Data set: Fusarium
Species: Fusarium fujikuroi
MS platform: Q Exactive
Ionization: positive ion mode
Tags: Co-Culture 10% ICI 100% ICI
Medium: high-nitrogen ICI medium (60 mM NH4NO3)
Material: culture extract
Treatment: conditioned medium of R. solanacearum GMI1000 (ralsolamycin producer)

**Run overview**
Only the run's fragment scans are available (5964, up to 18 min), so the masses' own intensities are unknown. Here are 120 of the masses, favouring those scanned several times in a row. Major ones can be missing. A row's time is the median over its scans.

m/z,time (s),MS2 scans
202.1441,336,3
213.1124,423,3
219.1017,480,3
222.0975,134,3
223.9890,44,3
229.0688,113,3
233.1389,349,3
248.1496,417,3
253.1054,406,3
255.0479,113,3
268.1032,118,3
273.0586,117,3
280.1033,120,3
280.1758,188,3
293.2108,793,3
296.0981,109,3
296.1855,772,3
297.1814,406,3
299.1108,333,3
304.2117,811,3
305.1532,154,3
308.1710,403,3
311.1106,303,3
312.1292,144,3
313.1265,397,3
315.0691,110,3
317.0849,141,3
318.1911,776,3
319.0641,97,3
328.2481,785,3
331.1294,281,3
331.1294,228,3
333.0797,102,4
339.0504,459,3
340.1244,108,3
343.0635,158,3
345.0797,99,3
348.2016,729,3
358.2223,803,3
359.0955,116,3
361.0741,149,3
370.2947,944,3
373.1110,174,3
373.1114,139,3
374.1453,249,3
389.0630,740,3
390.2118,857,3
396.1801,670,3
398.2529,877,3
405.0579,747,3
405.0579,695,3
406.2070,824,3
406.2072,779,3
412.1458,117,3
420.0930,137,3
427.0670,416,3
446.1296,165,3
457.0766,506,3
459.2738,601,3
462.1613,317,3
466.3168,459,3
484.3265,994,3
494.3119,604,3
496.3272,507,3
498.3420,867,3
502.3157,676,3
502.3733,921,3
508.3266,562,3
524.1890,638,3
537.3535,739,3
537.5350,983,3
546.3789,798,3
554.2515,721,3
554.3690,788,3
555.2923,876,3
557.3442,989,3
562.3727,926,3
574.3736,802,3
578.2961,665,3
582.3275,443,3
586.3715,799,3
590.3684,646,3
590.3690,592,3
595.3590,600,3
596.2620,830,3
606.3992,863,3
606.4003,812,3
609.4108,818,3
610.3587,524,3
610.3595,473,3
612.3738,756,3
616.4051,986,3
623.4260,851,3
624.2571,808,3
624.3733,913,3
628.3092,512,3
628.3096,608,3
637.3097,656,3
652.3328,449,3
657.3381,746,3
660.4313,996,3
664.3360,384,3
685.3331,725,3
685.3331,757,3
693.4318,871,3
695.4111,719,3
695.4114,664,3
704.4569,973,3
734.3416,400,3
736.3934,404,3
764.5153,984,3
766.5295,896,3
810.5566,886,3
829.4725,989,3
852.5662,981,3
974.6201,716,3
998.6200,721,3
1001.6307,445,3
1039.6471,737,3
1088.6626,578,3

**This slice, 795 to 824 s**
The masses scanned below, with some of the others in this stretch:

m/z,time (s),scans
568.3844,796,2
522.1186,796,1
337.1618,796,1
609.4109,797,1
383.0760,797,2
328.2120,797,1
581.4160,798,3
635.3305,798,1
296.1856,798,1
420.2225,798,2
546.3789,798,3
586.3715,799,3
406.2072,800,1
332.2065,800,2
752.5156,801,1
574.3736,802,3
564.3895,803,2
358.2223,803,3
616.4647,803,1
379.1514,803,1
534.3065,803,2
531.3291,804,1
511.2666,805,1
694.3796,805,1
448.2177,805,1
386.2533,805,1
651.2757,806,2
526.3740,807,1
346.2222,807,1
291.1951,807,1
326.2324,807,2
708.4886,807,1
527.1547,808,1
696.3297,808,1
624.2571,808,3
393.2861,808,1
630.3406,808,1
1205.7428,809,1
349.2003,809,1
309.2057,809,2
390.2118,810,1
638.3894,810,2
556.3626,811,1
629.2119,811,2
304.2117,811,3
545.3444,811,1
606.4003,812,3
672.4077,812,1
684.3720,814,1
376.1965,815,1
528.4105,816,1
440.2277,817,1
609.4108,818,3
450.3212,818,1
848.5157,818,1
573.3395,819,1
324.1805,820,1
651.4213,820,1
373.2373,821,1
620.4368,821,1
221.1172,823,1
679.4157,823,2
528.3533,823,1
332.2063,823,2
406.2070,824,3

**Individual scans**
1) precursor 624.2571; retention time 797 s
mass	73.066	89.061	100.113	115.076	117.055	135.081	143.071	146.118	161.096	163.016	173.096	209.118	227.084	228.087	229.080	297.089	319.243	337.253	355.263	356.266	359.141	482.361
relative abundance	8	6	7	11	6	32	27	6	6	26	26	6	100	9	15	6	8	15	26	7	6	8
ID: Small ions: 146.118 C7H16NO2+, 135.081 C9H11O+, 117.055 C5H9O3+, 115.076 C6H11O2+, 100.113 C6H14N+, 89.061 C4H9O2+, 73.066 C4H9O+.

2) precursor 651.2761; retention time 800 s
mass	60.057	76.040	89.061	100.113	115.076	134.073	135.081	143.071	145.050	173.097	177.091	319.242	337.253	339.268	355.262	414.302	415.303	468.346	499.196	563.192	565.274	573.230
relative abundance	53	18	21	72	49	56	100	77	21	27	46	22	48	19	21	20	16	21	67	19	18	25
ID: Mass differences fit C6H6 to 573.230. Small ions: 145.050 C6H9O4+, 135.081 C9H11O+, 115.076 C6H11O2+, 100.113 C6H14N+, 89.061 C4H9O2+, 76.040 C2H6NO2+. Often a marker: 89.061 (polyethylene glycol unit); isomers are possible. Tentative formulas, best first: C31H43N2O13+ 0.25.

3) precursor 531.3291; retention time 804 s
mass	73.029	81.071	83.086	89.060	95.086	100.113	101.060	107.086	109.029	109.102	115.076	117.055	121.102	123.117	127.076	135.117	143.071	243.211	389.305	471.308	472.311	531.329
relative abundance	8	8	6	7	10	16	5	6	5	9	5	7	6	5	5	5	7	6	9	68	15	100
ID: Likely formula C29H48O7 ([M+Na]+, ion C29H48NaO7+).
Peak formulas, by exact mass:
- 73.029 = C3H5O2+
- 81.071 = C6H9+
- 83.086 = C6H11+
- 95.086 = C7H11+
- 101.060 = C5H9O2+
- 107.086 = C8H11+
- 109.029 = C6H5O2+
- 109.102 = C8H13+
- 115.076 = C6H11O2+
- 117.055 = C5H9O3+
- 121.102 = C9H13+
- 123.117 = C9H15+
- 127.076 = C7H11O2+
- 135.117 = C10H15+
- 243.211 = C18H27+
- 389.305 = C23H42NaO3+ (loss of C6H6O4)
- 471.308 = C27H44NaO5+ (loss of C2H4O2)
- 531.329 = C29H48NaO7+ (precursor)

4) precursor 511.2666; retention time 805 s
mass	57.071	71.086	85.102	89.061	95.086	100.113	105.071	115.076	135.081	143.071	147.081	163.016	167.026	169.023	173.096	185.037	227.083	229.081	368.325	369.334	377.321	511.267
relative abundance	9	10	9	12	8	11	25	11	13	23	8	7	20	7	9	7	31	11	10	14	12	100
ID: Likely formula C28H40O7 ([M+Na]+, ion C28H40NaO7+). This ion alone may not settle the call.
Peak formulas, by exact mass:
- 57.071 = C4H9+
- 71.086 = C5H11+
- 85.102 = C6H13+
- 95.086 = C7H11+
- 105.071 = C8H9+
- 115.076 = C6H11O2+
- 135.081 = C9H11O+
- 147.081 = C10H11O+
- 173.096 = C12H13O+
- 511.267 = C28H40NaO7+ (precursor)

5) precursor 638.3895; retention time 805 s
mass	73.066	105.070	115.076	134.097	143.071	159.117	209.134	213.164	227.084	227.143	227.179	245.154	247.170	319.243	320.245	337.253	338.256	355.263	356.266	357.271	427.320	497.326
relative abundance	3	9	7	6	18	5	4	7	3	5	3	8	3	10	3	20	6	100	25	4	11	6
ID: Likely formula C34H52O10 ([M+NH4]+, ion C34H56NO10+). This ion alone may not settle the call.
Peak formulas, by exact mass:
- 105.070 = C8H9+
- 115.076 = C6H11O2+
- 159.117 = C12H15+
- 209.134 = C16H17+
- 213.164 = C16H21+
- 227.143 = C16H19O+
- 245.154 = C16H21O2+
- 319.243 = C24H31+
- 337.253 = C24H33O+
- 355.263 = C24H35O2+
- 427.320 = C28H43O3+
- 497.326 = C31H45O5+

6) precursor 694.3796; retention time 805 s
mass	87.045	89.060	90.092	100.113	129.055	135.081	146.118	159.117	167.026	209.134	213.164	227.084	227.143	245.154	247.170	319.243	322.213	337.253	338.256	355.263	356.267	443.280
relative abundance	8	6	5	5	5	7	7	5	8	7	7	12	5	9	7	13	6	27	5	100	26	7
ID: Small ions: 159.117 C12H15+, 135.081 C9H11O+, 89.060 C4H9O2+, 87.045 C4H7O2+.

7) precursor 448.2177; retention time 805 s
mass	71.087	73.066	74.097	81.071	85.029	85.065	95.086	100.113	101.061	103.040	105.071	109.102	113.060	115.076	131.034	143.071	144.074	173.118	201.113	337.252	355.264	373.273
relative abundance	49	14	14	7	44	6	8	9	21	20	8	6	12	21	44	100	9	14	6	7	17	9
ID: Ion formula probably C20H34NO10+.
Peak formulas, by exact mass:
- 71.087 = C5H11+
- 73.066 = C4H9O+
- 81.071 = C6H9+
- 85.029 = C4H5O2+
- 85.065 = C5H9O+
- 95.086 = C7H11+
- 101.061 = C5H9O2+
- 103.040 = C4H7O3+
- 105.071 = C8H9+
- 109.102 = C8H13+
- 113.060 = C6H9O2+
- 115.076 = C6H11O2+
- 131.034 = C5H7O4+
- 173.118 = C9H17O3+
- 201.113 = C10H17O4+

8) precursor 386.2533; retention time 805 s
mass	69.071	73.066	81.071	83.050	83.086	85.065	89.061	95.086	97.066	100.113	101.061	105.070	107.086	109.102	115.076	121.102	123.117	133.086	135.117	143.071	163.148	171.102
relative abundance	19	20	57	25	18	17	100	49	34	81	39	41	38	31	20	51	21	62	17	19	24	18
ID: Ion formula C20H36NO6+; adduct and structure open.
Peak formulas, by exact mass:
- 69.071 = C5H9+
- 73.066 = C4H9O+
- 81.071 = C6H9+
- 83.050 = C5H7O+
- 83.086 = C6H11+
- 85.065 = C5H9O+
- 89.061 = C4H9O2+
- 95.086 = C7H11+
- 97.066 = C6H9O+
- 101.061 = C5H9O2+
- 105.070 = C8H9+
- 107.086 = C8H11+
- 109.102 = C8H13+
- 115.076 = C6H11O2+
- 121.102 = C9H13+
- 123.117 = C9H15+
- 133.086 = C6H13O3+
- 135.117 = C10H15+
- 163.148 = C12H19+
- 171.102 = C9H15O3+

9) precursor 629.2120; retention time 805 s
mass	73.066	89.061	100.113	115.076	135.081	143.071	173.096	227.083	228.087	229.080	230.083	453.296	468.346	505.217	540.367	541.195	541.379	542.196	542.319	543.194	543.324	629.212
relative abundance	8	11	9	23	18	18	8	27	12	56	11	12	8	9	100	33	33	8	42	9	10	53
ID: Small ions: 135.081 C9H11O+, 115.076 C6H11O2+, 100.113 C6H14N+, 89.061 C4H9O2+, 73.066 C4H9O+.

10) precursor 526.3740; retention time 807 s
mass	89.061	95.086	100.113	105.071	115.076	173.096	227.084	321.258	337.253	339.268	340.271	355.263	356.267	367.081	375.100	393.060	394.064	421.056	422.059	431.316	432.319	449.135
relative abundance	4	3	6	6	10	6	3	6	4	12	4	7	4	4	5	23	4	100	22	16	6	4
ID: Appears at about the same time as scan 3, and together they fit one molecule, C29H48O7, as [M+Na]+ there and [M+NH4]+ here. That would make the ion C29H52NO7+.

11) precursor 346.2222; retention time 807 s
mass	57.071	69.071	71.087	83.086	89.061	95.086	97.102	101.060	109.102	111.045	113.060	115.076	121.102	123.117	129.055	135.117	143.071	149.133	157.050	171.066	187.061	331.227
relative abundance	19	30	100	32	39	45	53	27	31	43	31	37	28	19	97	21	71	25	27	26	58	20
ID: Likely formula C17H28O6 ([M+NH4]+, ion C17H32NO6+).
Peak formulas, by exact mass:
- 57.071 = C4H9+
- 69.071 = C5H9+
- 71.087 = C5H11+
- 83.086 = C6H11+
- 89.061 = C4H9O2+
- 95.086 = C7H11+
- 97.102 = C7H13+
- 101.060 = C5H9O2+
- 109.102 = C8H13+
- 111.045 = C6H7O2+
- 113.060 = C6H9O2+
- 115.076 = C6H11O2+
- 121.102 = C9H13+
- 123.117 = C9H15+
- 129.055 = C6H9O3+
- 135.117 = C10H15+
- 149.133 = C11H17+ (loss of C6H15NO6)
- 157.050 = C7H9O4+ (loss of C10H23NO2)
- 171.066 = C8H11O4+ (loss of C9H21NO2)
- 187.061 = C8H11O5+ (loss of C9H21NO)

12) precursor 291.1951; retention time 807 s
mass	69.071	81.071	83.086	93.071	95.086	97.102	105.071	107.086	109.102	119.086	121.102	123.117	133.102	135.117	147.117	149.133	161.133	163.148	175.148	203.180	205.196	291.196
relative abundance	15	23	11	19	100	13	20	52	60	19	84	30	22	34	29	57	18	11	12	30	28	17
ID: Ion formula C18H27O3+; adduct and structure open.
Peak formulas, by exact mass:
- 69.071 = C5H9+
- 81.071 = C6H9+
- 83.086 = C6H11+
- 93.071 = C7H9+ (loss of C11H18O3)
- 95.086 = C7H11+ (loss of C11H16O3)
- 97.102 = C7H13+ (loss of C11H14O3)
- 105.071 = C8H9+ (loss of C10H18O3)
- 107.086 = C8H11+ (loss of C10H16O3)
- 109.102 = C8H13+ (loss of C10H14O3)
- 119.086 = C9H11+ (loss of C9H16O3)
- 121.102 = C9H13+ (loss of C9H14O3)
- 123.117 = C9H15+ (loss of C9H12O3)
- 133.102 = C10H13+ (loss of C8H14O3)
- 135.117 = C10H15+ (loss of C8H12O3)
- 147.117 = C11H15+ (loss of C7H12O3)
- 149.133 = C11H17+ (loss of C7H10O3)
- 161.133 = C12H17+ (loss of C6H10O3)
- 163.148 = C12H19+ (loss of C6H8O3)
- 175.148 = C13H19+ (loss of C5H8O3)
- 203.180 = C15H23+ (loss of C3H4O3)
- 205.196 = C15H25+ (loss of C3H2O3)
- 291.196 = C18H27O3+ (precursor)

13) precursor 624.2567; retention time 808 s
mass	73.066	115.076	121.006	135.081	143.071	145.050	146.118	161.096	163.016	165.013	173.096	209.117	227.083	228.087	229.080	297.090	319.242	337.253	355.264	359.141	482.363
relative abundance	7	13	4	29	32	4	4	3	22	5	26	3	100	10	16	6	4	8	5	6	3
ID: Small ions: 135.081 C9H11O+, 115.076 C6H11O2+. Tentative formulas, best first: C30H43NO11P+ 0.13.

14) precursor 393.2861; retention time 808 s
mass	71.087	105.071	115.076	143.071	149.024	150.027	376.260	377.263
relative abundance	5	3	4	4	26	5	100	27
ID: Ion formula probably C21H37N4O3+.
Peak formulas, by exact mass:
- 71.087 = C5H11+
- 115.076 = C6H11O2+
- 149.024 = C8H5O3+
- 376.260 = C21H34N3O3+ (loss of NH3)
Structure candidates for C21H33N3O3 [M+NH4]+, most likely first:
- CC(C)(C)C(=O)Nc1cc(NC(=O)C(C)(C)C)cc(NC(=O)C(C)(C)C)c1: 0.25
- none of these: 0.75

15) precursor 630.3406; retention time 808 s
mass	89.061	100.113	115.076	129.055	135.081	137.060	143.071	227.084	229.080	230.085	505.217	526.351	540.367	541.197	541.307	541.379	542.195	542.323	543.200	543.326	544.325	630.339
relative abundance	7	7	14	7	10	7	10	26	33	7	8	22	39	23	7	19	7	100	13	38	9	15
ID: Ion formula probably C33H53KNO8+. This ion alone may not settle the call.

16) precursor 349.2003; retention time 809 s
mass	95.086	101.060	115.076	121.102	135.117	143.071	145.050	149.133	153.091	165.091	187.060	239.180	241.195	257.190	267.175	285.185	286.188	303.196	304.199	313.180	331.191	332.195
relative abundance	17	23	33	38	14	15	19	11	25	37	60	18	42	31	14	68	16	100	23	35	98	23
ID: Ion formula C20H29O5+; adduct and structure open.
Peak formulas, by exact mass:
- 95.086 = C7H11+
- 101.060 = C5H9O2+
- 115.076 = C6H11O2+
- 121.102 = C9H13+
- 135.117 = C10H15+
- 145.050 = C6H9O4+
- 149.133 = C11H17+
- 153.091 = C9H13O2+ (loss of C11H16O3)
- 165.091 = C10H13O2+ (loss of C10H16O3)
- 187.060 = C8H11O5+ (loss of C12H18)
- 239.180 = C18H23+ (loss of C2H6O5)
- 241.195 = C18H25+ (loss of C2H4O5)
- 257.190 = C18H25O+ (loss of C2H4O4)
- 267.175 = C19H23O+
- 285.185 = C19H25O2+ (loss of CH2O2 + H2O)
- 303.196 = C19H27O3+ (loss of CH2O2)
- 313.180 = C20H25O3+ (loss of 2 H2O)
- 331.191 = C20H27O4+ (loss of H2O)

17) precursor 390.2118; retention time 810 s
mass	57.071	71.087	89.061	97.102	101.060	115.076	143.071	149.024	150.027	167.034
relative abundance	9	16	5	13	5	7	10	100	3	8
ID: Likely formula C18H28O8 ([M+NH4]+, ion C18H32NO8+).
Peak formulas, by exact mass:
- 57.071 = C4H9+
- 71.087 = C5H11+
- 89.061 = C4H9O2+
- 97.102 = C7H13+
- 101.060 = C5H9O2+
- 115.076 = C6H11O2+
- 149.024 = C8H5O3+
- 167.034 = C8H7O4+

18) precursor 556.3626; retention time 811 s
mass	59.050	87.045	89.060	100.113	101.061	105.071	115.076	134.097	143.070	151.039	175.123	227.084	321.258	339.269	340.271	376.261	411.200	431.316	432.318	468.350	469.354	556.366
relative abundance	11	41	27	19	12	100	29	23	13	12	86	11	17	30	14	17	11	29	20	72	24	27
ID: Small ions: 134.097 C9H12N+, 115.076 C6H11O2+, 105.071 C8H9+, 101.061 C5H9O2+, 100.113 C6H14N+, 89.060 C4H9O2+, 87.045 C4H7O2+. Often a marker: 89.060 (polyethylene glycol unit); isomers are possible.

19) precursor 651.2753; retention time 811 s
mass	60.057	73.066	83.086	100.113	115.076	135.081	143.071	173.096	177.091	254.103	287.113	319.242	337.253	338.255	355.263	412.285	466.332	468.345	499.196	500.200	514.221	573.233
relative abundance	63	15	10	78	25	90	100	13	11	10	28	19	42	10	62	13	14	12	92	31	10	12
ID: Small ions: 135.081 C9H11O+, 115.076 C6H11O2+, 100.113 C6H14N+, 83.086 C6H11+. Tentative formulas, best first: C31H43N2O13+ 0.28.

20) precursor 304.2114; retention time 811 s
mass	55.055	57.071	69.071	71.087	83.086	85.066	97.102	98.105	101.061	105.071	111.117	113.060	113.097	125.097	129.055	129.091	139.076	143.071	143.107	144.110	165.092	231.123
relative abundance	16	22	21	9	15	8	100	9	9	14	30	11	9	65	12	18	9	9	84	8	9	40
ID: Likely formula C15H26O5 ([M+NH4]+, ion C15H30NO5+).
Peak formulas, by exact mass:
- 55.055 = C4H7+
- 57.071 = C4H9+
- 69.071 = C5H9+
- 71.087 = C5H11+
- 83.086 = C6H11+
- 85.066 = C5H9O+
- 97.102 = C7H13+
- 101.061 = C5H9O2+
- 105.071 = C8H9+
- 111.117 = C8H15+ (loss of C7H15NO5)
- 113.060 = C6H9O2+ (loss of C9H21NO3)
- 113.097 = C7H13O+ (loss of C8H17NO4)
- 125.097 = C8H13O+ (loss of C7H17NO4)
- 129.055 = C6H9O3+ (loss of C9H21NO2)
- 129.091 = C7H13O2+ (loss of C8H17NO3)
- 139.076 = C8H11O2+
- 143.107 = C8H15O2+ (loss of C7H15NO3)
- 165.092 = C10H13O2+
- 231.123 = C11H19O5+ (loss of C4H11N)

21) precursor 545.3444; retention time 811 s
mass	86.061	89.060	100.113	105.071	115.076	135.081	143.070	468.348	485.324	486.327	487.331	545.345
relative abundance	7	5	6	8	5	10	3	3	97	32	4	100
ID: Likely formula C30H50O7 ([M+Na]+, ion C30H50NaO7+). Class: Steroids and steroid derivatives.
Peak formulas, by exact mass:
- 105.071 = C8H9+
- 115.076 = C6H11O2+
- 135.081 = C9H11O+
- 485.324 = C28H46NaO5+ (loss of C2H4O2)
- 545.345 = C30H50NaO7+ (precursor)

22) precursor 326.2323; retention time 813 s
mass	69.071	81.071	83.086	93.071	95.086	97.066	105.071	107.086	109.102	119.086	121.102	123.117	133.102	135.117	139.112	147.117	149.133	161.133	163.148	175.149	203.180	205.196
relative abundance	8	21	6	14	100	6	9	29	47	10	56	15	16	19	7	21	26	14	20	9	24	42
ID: Ion formula C18H32NO4+; adduct and structure open.
Peak formulas, by exact mass:
- 69.071 = C5H9+
- 81.071 = C6H9+
- 83.086 = C6H11+
- 93.071 = C7H9+
- 95.086 = C7H11+
- 97.066 = C6H9O+
- 105.071 = C8H9+
- 107.086 = C8H11+
- 109.102 = C8H13+
- 119.086 = C9H11+
- 121.102 = C9H13+
- 123.117 = C9H15+
- 133.102 = C10H13+ (loss of C8H19NO4)
- 135.117 = C10H15+ (loss of C8H17NO4)
- 139.112 = C9H15O+ (loss of C9H17NO3)
- 147.117 = C11H15+ (loss of C7H17NO4)
- 149.133 = C11H17+ (loss of C7H15NO4)
- 161.133 = C12H17+ (loss of C6H15NO4)
- 163.148 = C12H19+ (loss of C6H13NO4)
- 175.149 = C13H19+ (loss of C5H13NO4)
- 203.180 = C15H23+ (loss of C3H9NO4)
- 205.196 = C15H25+ (loss of C3H7NO4)

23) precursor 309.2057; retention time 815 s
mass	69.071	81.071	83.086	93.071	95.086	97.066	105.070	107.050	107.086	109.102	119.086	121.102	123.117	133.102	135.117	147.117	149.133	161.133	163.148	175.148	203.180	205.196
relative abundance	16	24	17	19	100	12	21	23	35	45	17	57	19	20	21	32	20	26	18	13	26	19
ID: Likely formula C18H28O4 ([M+H]+, ion C18H29O4+).
Peak formulas, by exact mass:
- 69.071 = C5H9+
- 81.071 = C6H9+
- 83.086 = C6H11+
- 93.071 = C7H9+
- 95.086 = C7H11+
- 97.066 = C6H9O+
- 105.070 = C8H9+
- 107.050 = C7H7O+
- 107.086 = C8H11+
- 109.102 = C8H13+
- 119.086 = C9H11+ (loss of C9H18O4)
- 121.102 = C9H13+ (loss of C9H16O4)
- 123.117 = C9H15+ (loss of C9H14O4)
- 133.102 = C10H13+ (loss of C8H16O4)
- 135.117 = C10H15+ (loss of C8H14O4)
- 147.117 = C11H15+ (loss of C7H14O4)
- 149.133 = C11H17+ (loss of C7H12O4)
- 161.133 = C12H17+ (loss of C6H12O4)
- 163.148 = C12H19+ (loss of C6H10O4)
- 175.148 = C13H19+ (loss of C5H10O4)
- 203.180 = C15H23+ (loss of C3H6O4)
- 205.196 = C15H25+ (loss of C3H4O4)

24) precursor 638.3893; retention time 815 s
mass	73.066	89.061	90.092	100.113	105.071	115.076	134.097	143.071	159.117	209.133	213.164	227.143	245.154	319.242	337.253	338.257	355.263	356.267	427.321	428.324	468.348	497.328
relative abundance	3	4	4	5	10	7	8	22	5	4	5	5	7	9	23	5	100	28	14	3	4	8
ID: Ion formula probably C34H56NO10+. This ion alone may not settle the call.
Peak formulas, by exact mass:
- 105.071 = C8H9+
- 115.076 = C6H11O2+
- 159.117 = C12H15+
- 209.133 = C16H17+
- 213.164 = C16H21+
- 227.143 = C16H19O+
- 245.154 = C16H21O2+
- 319.242 = C24H31+
- 337.253 = C24H33O+
- 355.263 = C24H35O2+
- 427.321 = C28H43O3+
- 497.328 = C31H45O5+

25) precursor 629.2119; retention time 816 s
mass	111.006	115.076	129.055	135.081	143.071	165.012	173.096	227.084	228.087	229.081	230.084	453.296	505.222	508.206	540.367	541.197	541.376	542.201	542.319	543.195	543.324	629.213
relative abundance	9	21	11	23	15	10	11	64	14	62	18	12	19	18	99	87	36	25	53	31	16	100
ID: Small ions: 135.081 C9H11O+, 129.055 C6H9O3+, 115.076 C6H11O2+.

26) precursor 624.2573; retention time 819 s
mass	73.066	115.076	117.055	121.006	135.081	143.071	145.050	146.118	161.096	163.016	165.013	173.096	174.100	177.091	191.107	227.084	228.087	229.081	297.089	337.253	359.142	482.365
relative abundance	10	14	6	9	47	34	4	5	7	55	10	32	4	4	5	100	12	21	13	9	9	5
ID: Small ions: 135.081 C9H11O+, 117.055 C5H9O3+, 115.076 C6H11O2+.

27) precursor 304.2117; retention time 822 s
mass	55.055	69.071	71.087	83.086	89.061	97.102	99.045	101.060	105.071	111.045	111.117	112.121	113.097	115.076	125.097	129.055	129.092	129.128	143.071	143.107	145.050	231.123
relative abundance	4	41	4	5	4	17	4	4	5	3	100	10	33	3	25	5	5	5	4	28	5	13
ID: Likely formula C15H26O5 ([M+NH4]+, ion C15H30NO5+).
Peak formulas, by exact mass:
- 55.055 = C4H7+
- 69.071 = C5H9+
- 71.087 = C5H11+
- 83.086 = C6H11+
- 89.061 = C4H9O2+
- 97.102 = C7H13+
- 101.060 = C5H9O2+
- 105.071 = C8H9+
- 111.117 = C8H15+ (loss of C7H15NO5)
- 113.097 = C7H13O+ (loss of C8H17NO4)
- 125.097 = C8H13O+ (loss of C7H17NO4)
- 129.055 = C6H9O3+ (loss of C9H21NO2)
- 129.092 = C7H13O2+ (loss of C8H17NO3)
- 129.128 = C8H17O+ (loss of C7H13NO4)
- 143.107 = C8H15O2+ (loss of C7H15NO3)
- 145.050 = C6H9O4+ (loss of C9H21NO)
- 231.123 = C11H19O5+ (loss of C4H11N)

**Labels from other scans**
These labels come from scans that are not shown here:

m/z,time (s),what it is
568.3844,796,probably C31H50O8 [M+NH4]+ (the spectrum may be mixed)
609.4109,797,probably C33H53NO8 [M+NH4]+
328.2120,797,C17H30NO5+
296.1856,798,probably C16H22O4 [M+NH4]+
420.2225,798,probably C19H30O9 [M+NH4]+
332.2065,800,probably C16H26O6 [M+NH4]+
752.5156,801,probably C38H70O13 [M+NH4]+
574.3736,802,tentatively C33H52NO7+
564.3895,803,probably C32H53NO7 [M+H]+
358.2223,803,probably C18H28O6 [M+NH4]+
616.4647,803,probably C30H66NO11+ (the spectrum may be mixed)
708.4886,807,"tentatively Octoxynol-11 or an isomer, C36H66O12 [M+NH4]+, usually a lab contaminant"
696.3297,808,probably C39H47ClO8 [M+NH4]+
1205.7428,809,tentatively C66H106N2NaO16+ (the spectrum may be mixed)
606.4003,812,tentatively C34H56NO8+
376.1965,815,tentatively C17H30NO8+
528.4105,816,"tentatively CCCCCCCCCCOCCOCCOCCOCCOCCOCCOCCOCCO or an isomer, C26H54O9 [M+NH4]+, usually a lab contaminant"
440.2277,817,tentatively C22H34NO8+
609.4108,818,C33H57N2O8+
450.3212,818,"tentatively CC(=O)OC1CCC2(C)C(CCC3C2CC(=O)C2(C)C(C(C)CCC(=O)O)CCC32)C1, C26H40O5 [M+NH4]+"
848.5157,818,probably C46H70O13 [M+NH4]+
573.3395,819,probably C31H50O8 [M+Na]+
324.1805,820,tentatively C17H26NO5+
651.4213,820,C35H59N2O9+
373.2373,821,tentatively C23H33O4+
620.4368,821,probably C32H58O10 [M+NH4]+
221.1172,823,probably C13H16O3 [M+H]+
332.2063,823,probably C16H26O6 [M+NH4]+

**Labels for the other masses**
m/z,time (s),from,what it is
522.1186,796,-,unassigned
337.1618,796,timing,probably [M+Na]+ of the molecule that gives 332.2065 (C16H26O6)
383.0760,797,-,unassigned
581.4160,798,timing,probably [M+NH4]+ of the molecule that gives 564.3895 (C32H53NO7)
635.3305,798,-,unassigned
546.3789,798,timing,probably [M+H-H2O]+ of the molecule that gives 564.3895 (C32H53NO7)
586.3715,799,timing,probably [M+Na]+ of the molecule that gives 564.3895 (C32H53NO7)
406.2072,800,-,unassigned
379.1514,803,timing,probably [M+K]+ of the molecule that gives 358.2223 (C18H28O6)
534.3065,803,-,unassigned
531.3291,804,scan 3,probably C29H48O7 [M+Na]+
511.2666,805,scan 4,probably C28H40O7 [M+Na]+
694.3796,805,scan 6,unassigned
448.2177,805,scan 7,tentatively C20H34NO10+
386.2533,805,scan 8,C20H36NO6+
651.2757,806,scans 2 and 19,unassigned
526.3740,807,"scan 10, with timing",probably [M+NH4]+ of the molecule that gives 531.3291 (C29H48O7)
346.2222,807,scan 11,probably C17H28O6 [M+NH4]+
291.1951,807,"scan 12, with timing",probably [M+H-H2O]+ of the molecule that gives 309.2057 (C18H28O4)
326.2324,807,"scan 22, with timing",probably [M+NH4]+ of the molecule that gives 309.2057 (C18H28O4)
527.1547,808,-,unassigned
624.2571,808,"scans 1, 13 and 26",unassigned
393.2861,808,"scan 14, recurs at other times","tentatively C21H37N4O3+ (perhaps background, or a peak's tail)"
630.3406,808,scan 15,tentatively C33H53KNO8+
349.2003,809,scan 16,C20H29O5+
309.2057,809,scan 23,probably C18H28O4 [M+H]+
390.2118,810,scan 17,probably C18H28O8 [M+NH4]+
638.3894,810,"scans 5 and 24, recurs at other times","probably C34H52O10 [M+NH4]+ (perhaps background, or a peak's tail)"
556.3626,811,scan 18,unassigned
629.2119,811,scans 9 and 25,unassigned
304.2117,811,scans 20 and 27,probably C15H26O5 [M+NH4]+
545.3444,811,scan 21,probably C30H50O7 [M+Na]+
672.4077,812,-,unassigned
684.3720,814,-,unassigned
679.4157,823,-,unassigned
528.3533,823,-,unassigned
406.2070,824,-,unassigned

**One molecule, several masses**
- At 800 s, 2 masses probably come from one molecule, C16H26O6: 332.2065 [M+NH4]+ and 337.1618 [M+Na]+.
- At 803 s, 4 masses probably come from one molecule, C32H53NO7: 564.3895 [M+H]+, 586.3715 [M+Na]+, 581.4160 [M+NH4]+ and 546.3789 [M+H-H2O]+.
- At 803 s, 2 masses probably come from one molecule, C18H28O6: 358.2223 [M+NH4]+ and 379.1514 [M+K]+.
- At 804 s, 2 masses probably come from one molecule, C29H48O7: 531.3291 [M+Na]+ and 526.3740 [M+NH4]+.
- At 809 s, 3 masses probably come from one molecule, C18H28O4: 309.2057 [M+H]+, 326.2324 [M+NH4]+ and 291.1951 [M+H-H2O]+.